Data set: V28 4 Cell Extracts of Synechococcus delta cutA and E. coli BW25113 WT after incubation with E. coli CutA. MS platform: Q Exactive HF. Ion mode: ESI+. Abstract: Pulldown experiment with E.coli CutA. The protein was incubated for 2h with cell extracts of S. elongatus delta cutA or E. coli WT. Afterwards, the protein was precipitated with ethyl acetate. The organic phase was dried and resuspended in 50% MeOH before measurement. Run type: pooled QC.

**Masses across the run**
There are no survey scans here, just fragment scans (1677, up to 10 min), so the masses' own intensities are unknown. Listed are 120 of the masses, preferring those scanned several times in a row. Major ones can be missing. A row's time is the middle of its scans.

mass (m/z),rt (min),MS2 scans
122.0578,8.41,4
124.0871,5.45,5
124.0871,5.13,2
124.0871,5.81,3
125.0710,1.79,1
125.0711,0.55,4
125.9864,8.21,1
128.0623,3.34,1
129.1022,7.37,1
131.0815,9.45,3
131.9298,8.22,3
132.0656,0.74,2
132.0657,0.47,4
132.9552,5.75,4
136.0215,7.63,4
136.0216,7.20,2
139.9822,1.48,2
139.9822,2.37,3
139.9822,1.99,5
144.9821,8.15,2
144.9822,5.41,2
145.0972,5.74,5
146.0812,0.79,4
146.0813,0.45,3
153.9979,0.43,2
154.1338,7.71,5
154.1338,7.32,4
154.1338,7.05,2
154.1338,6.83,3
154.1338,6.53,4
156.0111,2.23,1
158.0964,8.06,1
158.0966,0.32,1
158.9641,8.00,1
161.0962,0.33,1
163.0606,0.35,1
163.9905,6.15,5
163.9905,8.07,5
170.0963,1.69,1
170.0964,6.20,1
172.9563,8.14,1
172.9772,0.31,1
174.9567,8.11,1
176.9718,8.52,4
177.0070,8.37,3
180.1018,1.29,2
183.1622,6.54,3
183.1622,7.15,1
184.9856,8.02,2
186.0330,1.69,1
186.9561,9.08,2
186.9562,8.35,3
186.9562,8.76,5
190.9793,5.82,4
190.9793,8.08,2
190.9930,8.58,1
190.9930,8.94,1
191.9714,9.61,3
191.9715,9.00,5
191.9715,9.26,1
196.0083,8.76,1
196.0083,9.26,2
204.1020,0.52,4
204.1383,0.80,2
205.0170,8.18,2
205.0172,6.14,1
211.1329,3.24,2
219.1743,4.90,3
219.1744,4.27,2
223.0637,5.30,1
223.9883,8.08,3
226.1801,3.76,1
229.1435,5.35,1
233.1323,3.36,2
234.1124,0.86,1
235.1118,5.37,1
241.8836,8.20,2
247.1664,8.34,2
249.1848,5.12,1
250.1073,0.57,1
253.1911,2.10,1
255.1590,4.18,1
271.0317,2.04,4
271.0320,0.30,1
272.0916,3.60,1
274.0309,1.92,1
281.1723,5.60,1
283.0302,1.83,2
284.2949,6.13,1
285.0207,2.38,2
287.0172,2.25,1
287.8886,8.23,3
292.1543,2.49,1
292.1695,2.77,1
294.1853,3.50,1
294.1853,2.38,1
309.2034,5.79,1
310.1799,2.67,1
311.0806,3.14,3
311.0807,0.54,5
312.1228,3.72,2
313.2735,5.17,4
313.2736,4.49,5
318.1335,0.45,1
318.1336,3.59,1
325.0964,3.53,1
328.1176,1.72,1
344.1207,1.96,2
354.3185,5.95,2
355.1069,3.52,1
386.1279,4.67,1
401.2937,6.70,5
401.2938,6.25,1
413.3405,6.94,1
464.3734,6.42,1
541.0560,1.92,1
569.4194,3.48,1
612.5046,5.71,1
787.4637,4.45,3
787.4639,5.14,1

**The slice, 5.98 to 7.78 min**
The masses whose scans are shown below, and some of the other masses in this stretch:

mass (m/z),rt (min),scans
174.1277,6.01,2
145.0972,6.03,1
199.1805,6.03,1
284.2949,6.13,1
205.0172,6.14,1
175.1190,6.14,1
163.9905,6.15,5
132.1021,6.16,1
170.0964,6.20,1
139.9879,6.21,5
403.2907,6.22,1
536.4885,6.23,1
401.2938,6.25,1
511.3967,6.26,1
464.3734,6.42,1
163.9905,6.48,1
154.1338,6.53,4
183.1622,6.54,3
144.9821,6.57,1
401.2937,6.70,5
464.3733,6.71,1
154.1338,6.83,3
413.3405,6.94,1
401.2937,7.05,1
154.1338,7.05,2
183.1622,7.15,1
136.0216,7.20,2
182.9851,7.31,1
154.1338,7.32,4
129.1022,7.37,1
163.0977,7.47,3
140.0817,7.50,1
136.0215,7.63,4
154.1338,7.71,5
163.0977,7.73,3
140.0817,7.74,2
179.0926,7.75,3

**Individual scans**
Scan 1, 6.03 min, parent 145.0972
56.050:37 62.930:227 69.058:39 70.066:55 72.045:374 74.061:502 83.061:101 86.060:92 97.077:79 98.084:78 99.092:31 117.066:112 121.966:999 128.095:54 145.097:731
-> The ion is C6H13N2O2+.

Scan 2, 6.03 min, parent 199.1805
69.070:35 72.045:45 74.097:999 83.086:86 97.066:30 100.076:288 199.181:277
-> Likely formula C11H22N2O ([M+H]+, ion C11H23N2O+). Confidence 0.96. Likely class: Organic carbonic acids and derivatives.
Peak formulas, by exact mass: m/z 199.181 C11H23N2O+ (precursor) | m/z 100.076 C5H10NO+ loss of C6H13N | m/z 83.086 C6H11+ loss of C5H12N2O | m/z 74.097 C4H12N+ loss of C7H11NO | m/z 72.045 C3H6NO+ loss of C8H17N
Structure candidates for C11H22N2O [M+H]+, most likely first: 3-cyclohexyl-1,1-diethylurea, CCN(CC)C(=O)NC1CCCCC1: 0.20 | other: 0.80

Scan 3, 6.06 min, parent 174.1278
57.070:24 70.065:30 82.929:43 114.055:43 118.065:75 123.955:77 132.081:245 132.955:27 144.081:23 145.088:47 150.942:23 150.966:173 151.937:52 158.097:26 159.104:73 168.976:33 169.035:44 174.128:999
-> Likely formula C12H15N ([M+H]+, ion C12H16N+). Confidence 0.92.
Peak formulas, by exact mass: m/z 174.128 C12H16N+ (precursor) | m/z 159.104 C11H13N+• | m/z 158.097 C11H12N+ loss of CH4 | m/z 145.088 C10H11N+• | m/z 144.081 C10H10N+ loss of C2H6 | m/z 132.081 C9H10N+ loss of C3H6 | m/z 118.065 C8H8N+ loss of C4H8 | m/z 70.065 C4H8N+ loss of C8H8 | m/z 57.070 C4H9+ loss of C8H7N
Structure candidates for C12H15N [M+H]+, most likely first: 2,2,4-Trimethyl-1,2-dihydroquinoline, CC1=CC(C)(C)Nc2ccccc21: 0.33 | CC1Cc2cccc3c2N1C(C)C3: 0.05 | other: 0.62

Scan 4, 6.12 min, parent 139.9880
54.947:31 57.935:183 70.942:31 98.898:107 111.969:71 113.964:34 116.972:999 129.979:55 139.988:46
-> Reads as inorganic or metal-containing ion. Confidence 0.80.

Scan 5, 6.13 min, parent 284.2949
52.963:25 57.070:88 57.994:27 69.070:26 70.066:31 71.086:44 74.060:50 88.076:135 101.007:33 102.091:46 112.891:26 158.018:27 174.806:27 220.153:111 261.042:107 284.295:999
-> Likely formula C18H37NO ([M+H]+, ion C18H38NO+). Confidence 0.96.
Peak formulas, by exact mass: m/z 284.295 C18H38NO+ (precursor) | m/z 102.091 C5H12NO+ loss of C13H26 | m/z 88.076 C4H10NO+ loss of C14H28 | m/z 74.060 C3H8NO+ | m/z 71.086 C5H11+ | m/z 70.066 C4H8N+ | m/z 69.070 C5H9+ | m/z 57.070 C4H9+
Structure candidates for C18H37NO [M+H]+, most likely first: 4-tetradecylmorpholine, CCCCCCCCCCCCCCN1CCOCC1: 0.29 | 4-(6-methyltridecyl)morpholine, CCCCCCCC(C)CCCCCN1CCOCC1: 0.04 | other: 0.67

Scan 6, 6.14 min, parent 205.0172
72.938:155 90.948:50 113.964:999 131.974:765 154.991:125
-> Reads as inorganic or metal-containing ion. Confidence 0.80.

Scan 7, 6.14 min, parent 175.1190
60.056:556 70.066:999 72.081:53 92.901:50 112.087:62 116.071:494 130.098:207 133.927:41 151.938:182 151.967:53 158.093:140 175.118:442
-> Tentatively Arginine, NC(N)=NCCCC(N)C(=O)O or a related isomer (C6H14N4O2, [M+H]+). Confidence 0.52.
Peak formulas, by exact mass: m/z 175.118 C6H15N4O2+ (precursor) | m/z 158.093 C6H12N3O2+ loss of NH3 | m/z 130.098 C5H12N3O+ loss of CH3NO | m/z 116.071 C5H10NO2+ loss of CH5N3 | m/z 112.087 C5H10N3+ loss of CH5NO2 | m/z 72.081 C4H10N+ loss of C2H5N3O2 | m/z 70.066 C4H8N+ loss of C2H7N3O2
Structure candidates for C6H14N4O2 [M+H]+, most likely first: Arginine, NC(N)=NCCCC(N)C(=O)O: 0.34 | other: 0.66

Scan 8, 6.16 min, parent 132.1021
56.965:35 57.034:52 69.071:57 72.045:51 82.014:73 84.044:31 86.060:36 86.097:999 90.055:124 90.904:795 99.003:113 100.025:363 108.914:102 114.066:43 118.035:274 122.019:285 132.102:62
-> Likely formula C6H13NO2 ([M+H]+, ion C6H14NO2+). Some main peaks are unassigned, so the spectrum may be mixed.

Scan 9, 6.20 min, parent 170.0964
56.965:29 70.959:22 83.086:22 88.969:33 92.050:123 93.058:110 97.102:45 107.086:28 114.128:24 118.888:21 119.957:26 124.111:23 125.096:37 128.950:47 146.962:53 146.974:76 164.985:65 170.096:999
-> The ion is C12H12N+.

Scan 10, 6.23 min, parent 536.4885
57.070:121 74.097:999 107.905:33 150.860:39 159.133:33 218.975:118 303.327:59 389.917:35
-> No formula scored well. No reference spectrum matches.

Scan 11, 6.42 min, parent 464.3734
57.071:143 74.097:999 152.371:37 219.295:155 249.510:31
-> The ion is C28H50NO4+. Confidence 0.90.
Peak formulas, by exact mass: m/z 74.097 C4H12N+ | m/z 57.071 C4H9+

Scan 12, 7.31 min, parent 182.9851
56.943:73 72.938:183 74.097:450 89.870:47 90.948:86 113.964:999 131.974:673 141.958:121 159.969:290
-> Reads as inorganic or metal-containing ion. Confidence 0.80.

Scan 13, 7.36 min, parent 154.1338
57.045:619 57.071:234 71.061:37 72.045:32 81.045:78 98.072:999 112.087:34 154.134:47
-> Likely formula C8H15N3 ([M+H]+, ion C8H16N3+). Confidence 0.95.
Peak formulas, by exact mass: m/z 154.134 C8H16N3+ (precursor) | m/z 98.072 C4H8N3+ loss of C4H8 | m/z 81.045 C4H5N2+ loss of C4H11N | m/z 57.071 C4H9+ loss of C4H7N3 | m/z 57.045 C2H5N2+ loss of C6H11N

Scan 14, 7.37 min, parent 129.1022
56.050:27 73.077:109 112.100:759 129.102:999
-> Likely formula C6H12N2O ([M+H]+, ion C6H13N2O+). Confidence 0.91.
Peak formulas, by exact mass: m/z 129.102 C6H13N2O+ (precursor) | m/z 73.077 C3H9N2+ loss of C3H4O

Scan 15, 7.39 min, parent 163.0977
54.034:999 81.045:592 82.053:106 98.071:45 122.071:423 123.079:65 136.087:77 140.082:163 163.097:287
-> The ion is C8H11N4+. Confidence 1.00.
Peak formulas, by exact mass: m/z 163.097 C8H11N4+ (precursor) | m/z 136.087 C7H10N3+ loss of HCN | m/z 122.071 C6H8N3+ loss of C2H3N | m/z 98.071 C4H8N3+ loss of C4H3N | m/z 81.045 C4H5N2+ loss of C4H6N2 | m/z 54.034 C3H4N+ loss of C5H7N3

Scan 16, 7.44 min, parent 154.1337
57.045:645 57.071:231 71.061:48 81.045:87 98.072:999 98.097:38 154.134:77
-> Likely formula C8H15N3 ([M+H]+, ion C8H16N3+). Confidence 0.95.
Peak formulas, by exact mass: m/z 154.134 C8H16N3+ (precursor) | m/z 98.072 C4H8N3+ loss of C4H8 | m/z 81.045 C4H5N2+ loss of C4H11N | m/z 71.061 C3H7N2+ loss of C5H9N | m/z 57.071 C4H9+ loss of C4H7N3 | m/z 57.045 C2H5N2+ loss of C6H11N

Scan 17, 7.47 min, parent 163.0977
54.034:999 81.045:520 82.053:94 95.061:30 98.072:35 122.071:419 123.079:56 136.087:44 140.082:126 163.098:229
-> The ion is C8H11N4+. Confidence 1.00.
Peak formulas, by exact mass: m/z 163.098 C8H11N4+ (precursor) | m/z 136.087 C7H10N3+ loss of HCN | m/z 122.071 C6H8N3+ loss of C2H3N | m/z 81.045 C4H5N2+ loss of C4H6N2 | m/z 54.034 C3H4N+ loss of C5H7N3

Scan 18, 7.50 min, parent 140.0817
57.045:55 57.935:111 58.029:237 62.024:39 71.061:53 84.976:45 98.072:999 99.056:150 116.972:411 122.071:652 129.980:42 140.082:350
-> Likely formula C6H9N3O ([M+H]+, ion C6H10N3O+). Confidence 0.98.
Peak formulas, by exact mass: m/z 140.082 C6H10N3O+ (precursor) | m/z 122.071 C6H8N3+ loss of H2O | m/z 99.056 C4H7N2O+ loss of C2H3N | m/z 98.072 C4H8N3+ loss of C2H2O | m/z 71.061 C3H7N2+ loss of C3H3NO | m/z 58.029 C2H4NO+ loss of C4H6N2 | m/z 57.045 C2H5N2+ loss of C4H5NO

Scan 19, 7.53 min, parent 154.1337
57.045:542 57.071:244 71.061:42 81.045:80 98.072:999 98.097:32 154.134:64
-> Likely formula C8H15N3 ([M+H]+, ion C8H16N3+). Confidence 0.95.
Peak formulas, by exact mass: m/z 154.134 C8H16N3+ (precursor) | m/z 98.072 C4H8N3+ loss of C4H8 | m/z 81.045 C4H5N2+ loss of C4H11N | m/z 71.061 C3H7N2+ loss of C5H9N | m/z 57.071 C4H9+ loss of C4H7N3 | m/z 57.045 C2H5N2+ loss of C6H11N

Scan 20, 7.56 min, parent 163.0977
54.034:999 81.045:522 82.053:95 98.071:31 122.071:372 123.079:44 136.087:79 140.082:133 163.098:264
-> The ion is C8H11N4+. Confidence 1.00.
Peak formulas, by exact mass: m/z 163.098 C8H11N4+ (precursor) | m/z 136.087 C7H10N3+ loss of HCN | m/z 122.071 C6H8N3+ loss of C2H3N | m/z 81.045 C4H5N2+ loss of C4H6N2 | m/z 54.034 C3H4N+ loss of C5H7N3

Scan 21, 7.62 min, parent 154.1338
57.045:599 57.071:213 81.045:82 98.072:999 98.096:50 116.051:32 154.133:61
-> Likely formula C8H15N3 ([M+H]+, ion C8H16N3+). Confidence 0.95.
Peak formulas, by exact mass: m/z 154.133 C8H16N3+ (precursor) | m/z 98.096 C6H12N+ loss of C2H4N2 | m/z 98.072 C4H8N3+ loss of C4H8 | m/z 81.045 C4H5N2+ loss of C4H11N | m/z 57.071 C4H9+ loss of C4H7N3 | m/z 57.045 C2H5N2+ loss of C6H11N

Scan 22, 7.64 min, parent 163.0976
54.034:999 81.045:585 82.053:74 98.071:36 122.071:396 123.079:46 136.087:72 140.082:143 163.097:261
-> The ion is C8H11N4+. Confidence 1.00.
Peak formulas, by exact mass: m/z 163.097 C8H11N4+ (precursor) | m/z 136.087 C7H10N3+ loss of HCN | m/z 122.071 C6H8N3+ loss of C2H3N | m/z 81.045 C4H5N2+ loss of C4H6N2 | m/z 54.034 C3H4N+ loss of C5H7N3

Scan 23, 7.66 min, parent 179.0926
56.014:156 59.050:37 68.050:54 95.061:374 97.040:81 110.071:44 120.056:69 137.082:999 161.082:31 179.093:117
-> The ion is C8H11N4O+. Confidence 1.00.
Peak formulas, by exact mass: m/z 179.093 C8H11N4O+ (precursor) | m/z 137.082 C6H9N4+ loss of C2H2O | m/z 120.056 C6H6N3+ loss of C2H5NO | m/z 110.071 C5H8N3+ loss of C3H3NO | m/z 97.040 C4H5N2O+ loss of C4H6N2 | m/z 95.061 C5H7N2+ loss of C3H4N2O | m/z 68.050 C4H6N+ loss of C4H5N3O | m/z 56.014 C2H2NO+ loss of C6H9N3

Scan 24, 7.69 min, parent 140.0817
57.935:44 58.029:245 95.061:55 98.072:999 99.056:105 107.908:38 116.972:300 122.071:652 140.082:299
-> Likely formula C6H9N3O ([M+H]+, ion C6H10N3O+). Confidence 0.97.
Peak formulas, by exact mass: m/z 140.082 C6H10N3O+ (precursor) | m/z 122.071 C6H8N3+ loss of H2O | m/z 99.056 C4H7N2O+ loss of C2H3N | m/z 98.072 C4H8N3+ loss of C2H2O | m/z 95.061 C5H7N2+ loss of CH3NO | m/z 58.029 C2H4NO+ loss of C4H6N2
Structure candidates for C6H9N3O [M+H]+, most likely first: N-(1-methylpyrazol-4-yl)acetamide, CC(=O)Nc1cnn(C)c1: 0.07 | N-(2-methyl-1H-imidazol-5-yl)acetamide, CC(=O)Nc1cnc(C)[nH]1: 0.06 | other: 0.87

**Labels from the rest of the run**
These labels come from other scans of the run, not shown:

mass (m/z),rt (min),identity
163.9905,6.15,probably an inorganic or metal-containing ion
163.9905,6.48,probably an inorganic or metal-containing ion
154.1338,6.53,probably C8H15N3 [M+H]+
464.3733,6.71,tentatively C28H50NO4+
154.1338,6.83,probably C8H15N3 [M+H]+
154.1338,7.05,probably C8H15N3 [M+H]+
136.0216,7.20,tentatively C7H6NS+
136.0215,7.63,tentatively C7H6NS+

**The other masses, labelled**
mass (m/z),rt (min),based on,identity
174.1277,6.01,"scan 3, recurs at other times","probably C12H15N [M+H]+ (perhaps background, or a peak's tail)"
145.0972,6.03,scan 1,probably C6H13N2O2+
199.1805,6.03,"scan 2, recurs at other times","probably C11H22N2O [M+H]+ (perhaps background, or a peak's tail)"
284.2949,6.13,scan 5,probably C18H37NO [M+H]+
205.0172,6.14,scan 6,probably an inorganic or metal-containing ion
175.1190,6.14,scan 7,"tentatively Arginine or an isomer, C6H14N4O2 [M+H]+"
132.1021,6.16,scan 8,probably C6H13NO2 [M+H]+ (the spectrum may be mixed)
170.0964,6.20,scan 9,probably C12H12N+
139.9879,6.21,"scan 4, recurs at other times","probably an inorganic or metal-containing ion (perhaps background, or a peak's tail)"
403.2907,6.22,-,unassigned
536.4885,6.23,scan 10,unassigned
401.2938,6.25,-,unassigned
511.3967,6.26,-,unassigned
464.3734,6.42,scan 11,C28H50NO4+
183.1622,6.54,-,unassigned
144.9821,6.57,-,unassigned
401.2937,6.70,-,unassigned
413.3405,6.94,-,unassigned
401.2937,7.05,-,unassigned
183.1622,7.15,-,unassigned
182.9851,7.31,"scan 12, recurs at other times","probably an inorganic or metal-containing ion (perhaps background, or a peak's tail)"
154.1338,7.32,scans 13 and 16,probably C8H15N3 [M+H]+
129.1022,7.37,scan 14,probably C6H12N2O [M+H]+
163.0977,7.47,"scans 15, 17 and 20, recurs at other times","C8H11N4+ (perhaps background, or a peak's tail)"
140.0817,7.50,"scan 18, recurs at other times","probably C6H9N3O [M+H]+ (perhaps background, or a peak's tail)"
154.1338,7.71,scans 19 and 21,probably C8H15N3 [M+H]+
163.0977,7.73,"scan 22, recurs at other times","C8H11N4+ (perhaps background, or a peak's tail)"
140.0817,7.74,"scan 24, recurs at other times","probably C6H9N3O [M+H]+ (perhaps background, or a peak's tail)"
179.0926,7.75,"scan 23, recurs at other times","C8H11N4O+ (perhaps background, or a peak's tail)"